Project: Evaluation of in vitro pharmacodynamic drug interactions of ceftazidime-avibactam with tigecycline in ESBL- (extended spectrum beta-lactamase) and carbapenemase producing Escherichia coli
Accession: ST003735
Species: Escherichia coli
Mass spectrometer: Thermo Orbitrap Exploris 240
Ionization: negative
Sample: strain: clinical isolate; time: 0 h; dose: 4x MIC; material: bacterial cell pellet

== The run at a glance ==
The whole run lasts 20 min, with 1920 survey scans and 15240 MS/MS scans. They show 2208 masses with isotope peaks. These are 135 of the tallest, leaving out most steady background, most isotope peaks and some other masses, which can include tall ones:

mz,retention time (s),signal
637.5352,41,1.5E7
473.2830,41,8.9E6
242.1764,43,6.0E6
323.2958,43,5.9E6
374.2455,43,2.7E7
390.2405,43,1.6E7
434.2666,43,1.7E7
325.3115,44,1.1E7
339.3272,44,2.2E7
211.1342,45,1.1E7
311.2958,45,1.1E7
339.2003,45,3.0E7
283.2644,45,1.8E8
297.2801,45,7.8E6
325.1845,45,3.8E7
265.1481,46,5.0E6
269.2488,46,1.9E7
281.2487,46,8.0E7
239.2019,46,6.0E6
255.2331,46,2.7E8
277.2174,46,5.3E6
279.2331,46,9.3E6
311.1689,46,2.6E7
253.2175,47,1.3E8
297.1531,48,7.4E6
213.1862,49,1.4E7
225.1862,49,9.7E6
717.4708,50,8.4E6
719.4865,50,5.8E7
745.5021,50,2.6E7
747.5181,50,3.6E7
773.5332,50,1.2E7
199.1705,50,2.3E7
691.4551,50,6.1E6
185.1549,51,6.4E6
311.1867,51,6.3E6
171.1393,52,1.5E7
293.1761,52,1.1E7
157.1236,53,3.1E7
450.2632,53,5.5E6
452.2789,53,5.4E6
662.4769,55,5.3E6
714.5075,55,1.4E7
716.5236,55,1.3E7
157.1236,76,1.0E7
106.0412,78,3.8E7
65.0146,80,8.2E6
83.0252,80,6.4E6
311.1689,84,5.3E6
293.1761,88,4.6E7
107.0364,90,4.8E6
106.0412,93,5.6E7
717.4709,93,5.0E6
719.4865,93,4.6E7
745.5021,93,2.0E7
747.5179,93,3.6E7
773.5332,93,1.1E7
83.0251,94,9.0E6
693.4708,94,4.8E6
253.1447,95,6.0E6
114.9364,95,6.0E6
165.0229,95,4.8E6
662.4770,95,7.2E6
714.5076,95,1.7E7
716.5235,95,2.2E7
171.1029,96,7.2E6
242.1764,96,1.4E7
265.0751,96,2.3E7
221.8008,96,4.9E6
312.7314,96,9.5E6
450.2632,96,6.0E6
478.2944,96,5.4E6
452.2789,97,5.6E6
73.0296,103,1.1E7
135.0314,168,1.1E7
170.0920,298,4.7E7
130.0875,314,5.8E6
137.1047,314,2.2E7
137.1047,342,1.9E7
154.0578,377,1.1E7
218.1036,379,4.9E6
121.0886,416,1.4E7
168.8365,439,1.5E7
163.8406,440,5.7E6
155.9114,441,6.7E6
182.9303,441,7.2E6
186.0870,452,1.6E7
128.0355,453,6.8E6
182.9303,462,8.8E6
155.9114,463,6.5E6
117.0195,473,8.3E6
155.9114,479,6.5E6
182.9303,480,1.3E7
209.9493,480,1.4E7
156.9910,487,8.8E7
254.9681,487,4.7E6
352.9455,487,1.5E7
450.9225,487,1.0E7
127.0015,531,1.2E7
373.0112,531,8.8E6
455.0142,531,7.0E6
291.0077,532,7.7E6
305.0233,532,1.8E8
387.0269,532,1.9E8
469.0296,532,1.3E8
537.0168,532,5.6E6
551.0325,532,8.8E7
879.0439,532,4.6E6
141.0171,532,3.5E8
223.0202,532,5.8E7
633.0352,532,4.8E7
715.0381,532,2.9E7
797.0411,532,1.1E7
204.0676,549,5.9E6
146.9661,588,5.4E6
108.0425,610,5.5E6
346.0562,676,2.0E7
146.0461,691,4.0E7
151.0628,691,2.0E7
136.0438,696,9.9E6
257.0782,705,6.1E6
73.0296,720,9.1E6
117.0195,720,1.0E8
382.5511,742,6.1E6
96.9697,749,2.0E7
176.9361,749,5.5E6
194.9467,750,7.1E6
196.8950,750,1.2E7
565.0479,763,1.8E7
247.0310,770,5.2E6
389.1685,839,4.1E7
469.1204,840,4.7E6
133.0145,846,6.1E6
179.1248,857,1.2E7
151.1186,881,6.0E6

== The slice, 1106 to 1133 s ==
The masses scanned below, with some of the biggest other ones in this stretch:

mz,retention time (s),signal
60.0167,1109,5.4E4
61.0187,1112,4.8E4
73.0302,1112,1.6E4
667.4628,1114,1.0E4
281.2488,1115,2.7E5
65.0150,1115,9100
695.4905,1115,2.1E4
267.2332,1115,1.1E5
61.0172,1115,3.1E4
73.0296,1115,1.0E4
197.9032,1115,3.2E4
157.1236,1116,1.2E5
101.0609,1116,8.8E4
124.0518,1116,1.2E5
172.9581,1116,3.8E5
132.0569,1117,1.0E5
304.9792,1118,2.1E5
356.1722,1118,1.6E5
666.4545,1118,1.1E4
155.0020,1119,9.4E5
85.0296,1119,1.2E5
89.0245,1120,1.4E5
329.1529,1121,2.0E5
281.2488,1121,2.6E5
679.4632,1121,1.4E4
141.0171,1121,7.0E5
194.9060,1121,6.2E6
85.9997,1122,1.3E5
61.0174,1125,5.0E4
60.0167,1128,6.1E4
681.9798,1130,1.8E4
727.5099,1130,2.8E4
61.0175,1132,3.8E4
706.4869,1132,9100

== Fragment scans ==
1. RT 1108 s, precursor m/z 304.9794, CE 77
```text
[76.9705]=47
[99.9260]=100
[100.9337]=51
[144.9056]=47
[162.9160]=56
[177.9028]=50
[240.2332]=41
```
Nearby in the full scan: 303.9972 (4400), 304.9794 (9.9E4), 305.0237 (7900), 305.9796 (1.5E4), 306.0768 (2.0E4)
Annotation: Reads as inorganic or metal-containing ion.

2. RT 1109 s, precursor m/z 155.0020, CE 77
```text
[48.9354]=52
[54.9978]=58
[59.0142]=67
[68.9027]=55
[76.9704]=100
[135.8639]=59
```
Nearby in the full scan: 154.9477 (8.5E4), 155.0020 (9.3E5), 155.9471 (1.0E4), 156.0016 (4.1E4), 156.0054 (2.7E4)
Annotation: Reads as inorganic or metal-containing ion.

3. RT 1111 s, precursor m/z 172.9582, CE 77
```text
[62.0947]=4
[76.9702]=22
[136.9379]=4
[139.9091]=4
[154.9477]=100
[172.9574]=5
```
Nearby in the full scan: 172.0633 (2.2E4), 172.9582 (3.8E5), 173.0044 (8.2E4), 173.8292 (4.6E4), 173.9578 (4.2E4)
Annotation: Best ion formula, uncertain: C2H5O5S2-. A better scan would help confirm this.
Annotated peaks: m/z 172.9574 precursor; m/z 154.9477 C2H3O4S2-; m/z 136.9379 C2HO3S2-; m/z 76.9702 CHO2S-

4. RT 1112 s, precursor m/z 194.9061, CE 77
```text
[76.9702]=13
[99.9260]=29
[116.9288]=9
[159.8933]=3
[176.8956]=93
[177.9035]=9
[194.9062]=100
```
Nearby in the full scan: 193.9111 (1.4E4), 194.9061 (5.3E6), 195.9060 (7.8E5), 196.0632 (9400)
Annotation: Reads as inorganic or metal-containing ion.

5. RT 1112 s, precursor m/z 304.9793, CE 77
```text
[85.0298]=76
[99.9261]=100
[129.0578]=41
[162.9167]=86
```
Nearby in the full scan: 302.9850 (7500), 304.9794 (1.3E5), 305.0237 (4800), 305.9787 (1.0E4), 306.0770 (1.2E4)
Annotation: Reads as inorganic or metal-containing ion. A better scan would help confirm this.

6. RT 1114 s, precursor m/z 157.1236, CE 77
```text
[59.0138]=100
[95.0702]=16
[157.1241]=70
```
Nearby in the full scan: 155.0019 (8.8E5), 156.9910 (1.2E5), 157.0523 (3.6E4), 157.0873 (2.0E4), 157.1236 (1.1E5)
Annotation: Likely formula C9H18O2 ([M-H]-, ion C9H17O2-). A better scan would help confirm this. The spectrum may be mixed.
Annotated peaks: m/z 157.1241 precursor; m/z 59.0138 C2H3O2-
Candidates for C9H18O2 [M-H]-, with the chance of each: 0.29 Heptyl acetate, CCCCCCCOC(C)=O; 0.71 none of these

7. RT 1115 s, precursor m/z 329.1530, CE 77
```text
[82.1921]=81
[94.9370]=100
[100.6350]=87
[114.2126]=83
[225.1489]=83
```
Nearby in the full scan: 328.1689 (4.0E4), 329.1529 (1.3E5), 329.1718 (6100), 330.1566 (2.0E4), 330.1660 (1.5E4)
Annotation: Ion formula C17H26ClO4-; adduct and structure open. This ion alone may not settle the call. Some main peaks are unassigned, so the spectrum may be mixed.

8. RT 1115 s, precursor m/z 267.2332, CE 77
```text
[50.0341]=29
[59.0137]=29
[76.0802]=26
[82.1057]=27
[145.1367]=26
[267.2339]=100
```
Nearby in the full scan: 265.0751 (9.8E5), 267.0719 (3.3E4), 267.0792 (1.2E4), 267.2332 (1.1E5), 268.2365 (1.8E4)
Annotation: Best ion formula, uncertain: C17H31O2-.

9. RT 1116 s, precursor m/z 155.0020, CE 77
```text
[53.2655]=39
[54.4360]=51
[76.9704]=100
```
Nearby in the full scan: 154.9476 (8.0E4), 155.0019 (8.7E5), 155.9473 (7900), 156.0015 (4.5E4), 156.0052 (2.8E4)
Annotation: Ion formula C3H7O5S-; adduct and structure open. A better scan would help confirm this.
Annotated peaks: m/z 76.9704 CHO2S-
Candidates for C3H8O5S [M-H]-, with the chance of each: 0.12 methyl 2,2-dihydroxyethanesulfonate, COS(=O)(=O)CC(O)O; 0.88 none of these

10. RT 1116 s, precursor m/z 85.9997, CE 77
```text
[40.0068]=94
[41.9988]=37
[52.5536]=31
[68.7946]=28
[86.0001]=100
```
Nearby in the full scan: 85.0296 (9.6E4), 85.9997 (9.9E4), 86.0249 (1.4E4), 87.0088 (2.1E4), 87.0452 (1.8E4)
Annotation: Ion formula CN3O2-; adduct and structure open.

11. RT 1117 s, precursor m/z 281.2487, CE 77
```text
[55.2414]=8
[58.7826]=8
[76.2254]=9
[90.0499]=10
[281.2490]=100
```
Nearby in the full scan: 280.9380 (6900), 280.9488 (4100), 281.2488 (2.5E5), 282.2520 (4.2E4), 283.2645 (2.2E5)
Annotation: Ion formula C18H33O2-; adduct and structure open. A better scan would help confirm this.

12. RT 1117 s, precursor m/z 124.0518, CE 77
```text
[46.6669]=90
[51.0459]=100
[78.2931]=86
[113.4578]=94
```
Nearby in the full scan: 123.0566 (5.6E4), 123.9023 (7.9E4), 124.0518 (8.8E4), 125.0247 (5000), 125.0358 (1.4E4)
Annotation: Ion formula C5H6N3O-; adduct and structure open. A better scan would help confirm this.

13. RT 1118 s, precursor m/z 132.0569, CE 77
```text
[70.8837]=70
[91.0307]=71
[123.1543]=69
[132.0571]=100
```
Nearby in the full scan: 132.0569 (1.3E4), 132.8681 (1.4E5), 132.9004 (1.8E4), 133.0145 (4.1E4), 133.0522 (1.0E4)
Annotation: Likely formula C7H7N3 ([M-H]-, ion C7H6N3-).

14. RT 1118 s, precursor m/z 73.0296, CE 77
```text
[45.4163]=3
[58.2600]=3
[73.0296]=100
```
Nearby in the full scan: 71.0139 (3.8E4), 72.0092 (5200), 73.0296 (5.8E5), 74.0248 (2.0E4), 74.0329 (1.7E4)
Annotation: Ion formula C3H5O2-; adduct and structure open. A better scan would help confirm this.

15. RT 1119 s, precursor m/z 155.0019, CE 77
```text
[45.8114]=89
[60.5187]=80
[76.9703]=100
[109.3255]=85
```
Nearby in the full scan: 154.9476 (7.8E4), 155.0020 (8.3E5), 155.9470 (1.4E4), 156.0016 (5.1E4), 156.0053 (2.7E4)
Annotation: Best ion formula, uncertain: C3H7O5S-. A better scan would help confirm this.

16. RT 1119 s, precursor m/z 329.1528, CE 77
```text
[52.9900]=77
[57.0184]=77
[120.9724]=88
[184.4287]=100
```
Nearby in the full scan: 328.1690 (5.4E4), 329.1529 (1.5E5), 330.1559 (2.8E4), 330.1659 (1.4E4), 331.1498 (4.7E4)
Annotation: Best ion formula, uncertain: C17H26ClO4-. A better scan would help confirm this. Some main peaks are unassigned, so the spectrum may be mixed.

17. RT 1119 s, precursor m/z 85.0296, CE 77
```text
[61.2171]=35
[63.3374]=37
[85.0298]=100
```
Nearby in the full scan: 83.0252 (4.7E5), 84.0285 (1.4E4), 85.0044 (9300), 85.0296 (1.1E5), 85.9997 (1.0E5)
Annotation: Ion formula C4H5O2-; adduct and structure open. A better scan would help confirm this.

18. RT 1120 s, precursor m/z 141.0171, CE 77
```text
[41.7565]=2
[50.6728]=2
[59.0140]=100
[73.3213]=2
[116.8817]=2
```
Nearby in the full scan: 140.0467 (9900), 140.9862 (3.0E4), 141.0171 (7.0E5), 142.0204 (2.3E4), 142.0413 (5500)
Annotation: Best ion formula, uncertain: C4H6NaO4-. This ion alone may not settle the call.
Annotated peaks: m/z 59.0140 C2H3O2-

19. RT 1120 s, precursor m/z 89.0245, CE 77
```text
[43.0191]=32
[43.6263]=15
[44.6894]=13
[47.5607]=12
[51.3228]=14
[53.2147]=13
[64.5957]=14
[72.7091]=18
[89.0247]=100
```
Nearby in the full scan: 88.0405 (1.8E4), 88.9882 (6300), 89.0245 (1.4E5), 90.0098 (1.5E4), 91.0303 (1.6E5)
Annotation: Ion formula C3H5O3-; adduct and structure open. A better scan would help confirm this.

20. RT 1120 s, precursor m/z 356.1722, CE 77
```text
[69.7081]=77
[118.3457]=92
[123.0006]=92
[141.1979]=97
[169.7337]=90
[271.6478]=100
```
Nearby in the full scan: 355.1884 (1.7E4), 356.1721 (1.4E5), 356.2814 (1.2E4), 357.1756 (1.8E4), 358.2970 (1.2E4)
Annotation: Best ion formula, uncertain: C17H26NO7-. A better scan would help confirm this. Some main peaks are unassigned, so the spectrum may be mixed.

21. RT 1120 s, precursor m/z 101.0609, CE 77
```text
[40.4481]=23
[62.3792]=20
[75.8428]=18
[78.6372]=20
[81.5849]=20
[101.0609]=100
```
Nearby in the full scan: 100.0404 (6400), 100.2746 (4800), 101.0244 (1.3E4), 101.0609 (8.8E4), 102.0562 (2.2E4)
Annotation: Best ion formula, uncertain: C5H9O2-. A better scan would help confirm this.

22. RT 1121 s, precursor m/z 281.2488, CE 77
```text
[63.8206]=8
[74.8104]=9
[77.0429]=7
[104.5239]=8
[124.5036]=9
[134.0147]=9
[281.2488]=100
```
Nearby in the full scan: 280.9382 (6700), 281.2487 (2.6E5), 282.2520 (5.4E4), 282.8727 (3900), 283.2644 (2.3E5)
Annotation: Ion formula C18H33O2-; adduct and structure open. A better scan would help confirm this.

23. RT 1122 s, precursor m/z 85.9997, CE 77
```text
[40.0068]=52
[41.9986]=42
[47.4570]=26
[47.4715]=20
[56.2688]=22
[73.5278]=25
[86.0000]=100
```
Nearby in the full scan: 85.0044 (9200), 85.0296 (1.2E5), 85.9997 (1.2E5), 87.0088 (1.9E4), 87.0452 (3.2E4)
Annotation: Ion formula CN3O2-; adduct and structure open.

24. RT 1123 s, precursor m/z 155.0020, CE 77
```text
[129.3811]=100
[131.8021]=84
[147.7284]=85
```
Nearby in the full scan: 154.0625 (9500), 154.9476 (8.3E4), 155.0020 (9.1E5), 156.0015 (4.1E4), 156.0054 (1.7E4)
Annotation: Best ion formula, uncertain: C3H7O5S-. A better scan would help confirm this.

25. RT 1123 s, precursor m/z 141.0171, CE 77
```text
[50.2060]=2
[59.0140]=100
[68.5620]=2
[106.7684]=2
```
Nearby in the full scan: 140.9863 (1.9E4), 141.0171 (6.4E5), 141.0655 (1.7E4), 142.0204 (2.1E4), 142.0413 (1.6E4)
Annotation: Best ion formula, uncertain: C4H6NaO4-. This ion alone may not settle the call.
Annotated peaks: m/z 59.0140 C2H3O2-

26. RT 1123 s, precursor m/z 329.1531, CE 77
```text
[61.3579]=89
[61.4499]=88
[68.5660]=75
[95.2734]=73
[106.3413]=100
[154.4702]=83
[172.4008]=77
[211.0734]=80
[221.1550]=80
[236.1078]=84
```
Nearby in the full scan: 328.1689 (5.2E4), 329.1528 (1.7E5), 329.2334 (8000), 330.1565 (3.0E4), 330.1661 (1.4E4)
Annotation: Best ion formula, uncertain: C17H26ClO4-. This ion alone may not settle the call. Some main peaks are unassigned, so the spectrum may be mixed.

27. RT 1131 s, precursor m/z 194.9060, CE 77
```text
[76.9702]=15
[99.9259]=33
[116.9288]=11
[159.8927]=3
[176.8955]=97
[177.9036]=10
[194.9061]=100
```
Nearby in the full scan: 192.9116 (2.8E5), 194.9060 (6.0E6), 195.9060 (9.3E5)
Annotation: Reads as inorganic or metal-containing ion.

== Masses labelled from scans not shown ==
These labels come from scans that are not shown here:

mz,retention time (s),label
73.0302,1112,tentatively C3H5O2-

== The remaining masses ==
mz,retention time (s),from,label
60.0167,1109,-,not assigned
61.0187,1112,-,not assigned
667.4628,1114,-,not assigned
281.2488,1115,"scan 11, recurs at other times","probably C18H33O2- (perhaps background, or a peak's tail)"
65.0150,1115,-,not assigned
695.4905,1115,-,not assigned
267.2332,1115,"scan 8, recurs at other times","tentatively C17H31O2- (perhaps background, or a peak's tail)"
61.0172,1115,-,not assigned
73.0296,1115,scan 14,probably C3H5O2-
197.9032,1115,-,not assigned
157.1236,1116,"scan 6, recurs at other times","probably C9H18O2 [M-H]- (the spectrum may be mixed) (perhaps background, or a peak's tail)"
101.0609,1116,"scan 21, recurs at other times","tentatively C5H9O2- (perhaps background, or a peak's tail)"
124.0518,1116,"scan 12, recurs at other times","probably C5H6N3O- (perhaps background, or a peak's tail)"
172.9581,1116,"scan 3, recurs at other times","tentatively C2H5O5S2- (perhaps background, or a peak's tail)"
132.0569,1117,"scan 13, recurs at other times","probably C7H7N3 [M-H]- (perhaps background, or a peak's tail)"
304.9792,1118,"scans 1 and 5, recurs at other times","probably an inorganic or metal-containing ion (perhaps background, or a peak's tail)"
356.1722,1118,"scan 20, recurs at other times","tentatively C17H26NO7- (the spectrum may be mixed) (perhaps background, or a peak's tail)"
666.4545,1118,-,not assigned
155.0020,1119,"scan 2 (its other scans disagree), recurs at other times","probably an inorganic or metal-containing ion (perhaps background, or a peak's tail)"
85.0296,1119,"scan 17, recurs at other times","probably C4H5O2- (perhaps background, or a peak's tail)"
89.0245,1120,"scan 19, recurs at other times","probably C3H5O3- (perhaps background, or a peak's tail)"
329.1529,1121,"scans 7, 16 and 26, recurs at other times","probably C17H26ClO4- (the spectrum may be mixed) (perhaps background, or a peak's tail)"
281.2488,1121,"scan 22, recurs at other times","probably C18H33O2- (perhaps background, or a peak's tail)"
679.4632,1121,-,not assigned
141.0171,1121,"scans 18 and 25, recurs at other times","tentatively C4H6NaO4- (perhaps background, or a peak's tail)"
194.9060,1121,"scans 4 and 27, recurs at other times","probably an inorganic or metal-containing ion (perhaps background, or a peak's tail)"
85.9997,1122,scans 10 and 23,probably CN3O2-
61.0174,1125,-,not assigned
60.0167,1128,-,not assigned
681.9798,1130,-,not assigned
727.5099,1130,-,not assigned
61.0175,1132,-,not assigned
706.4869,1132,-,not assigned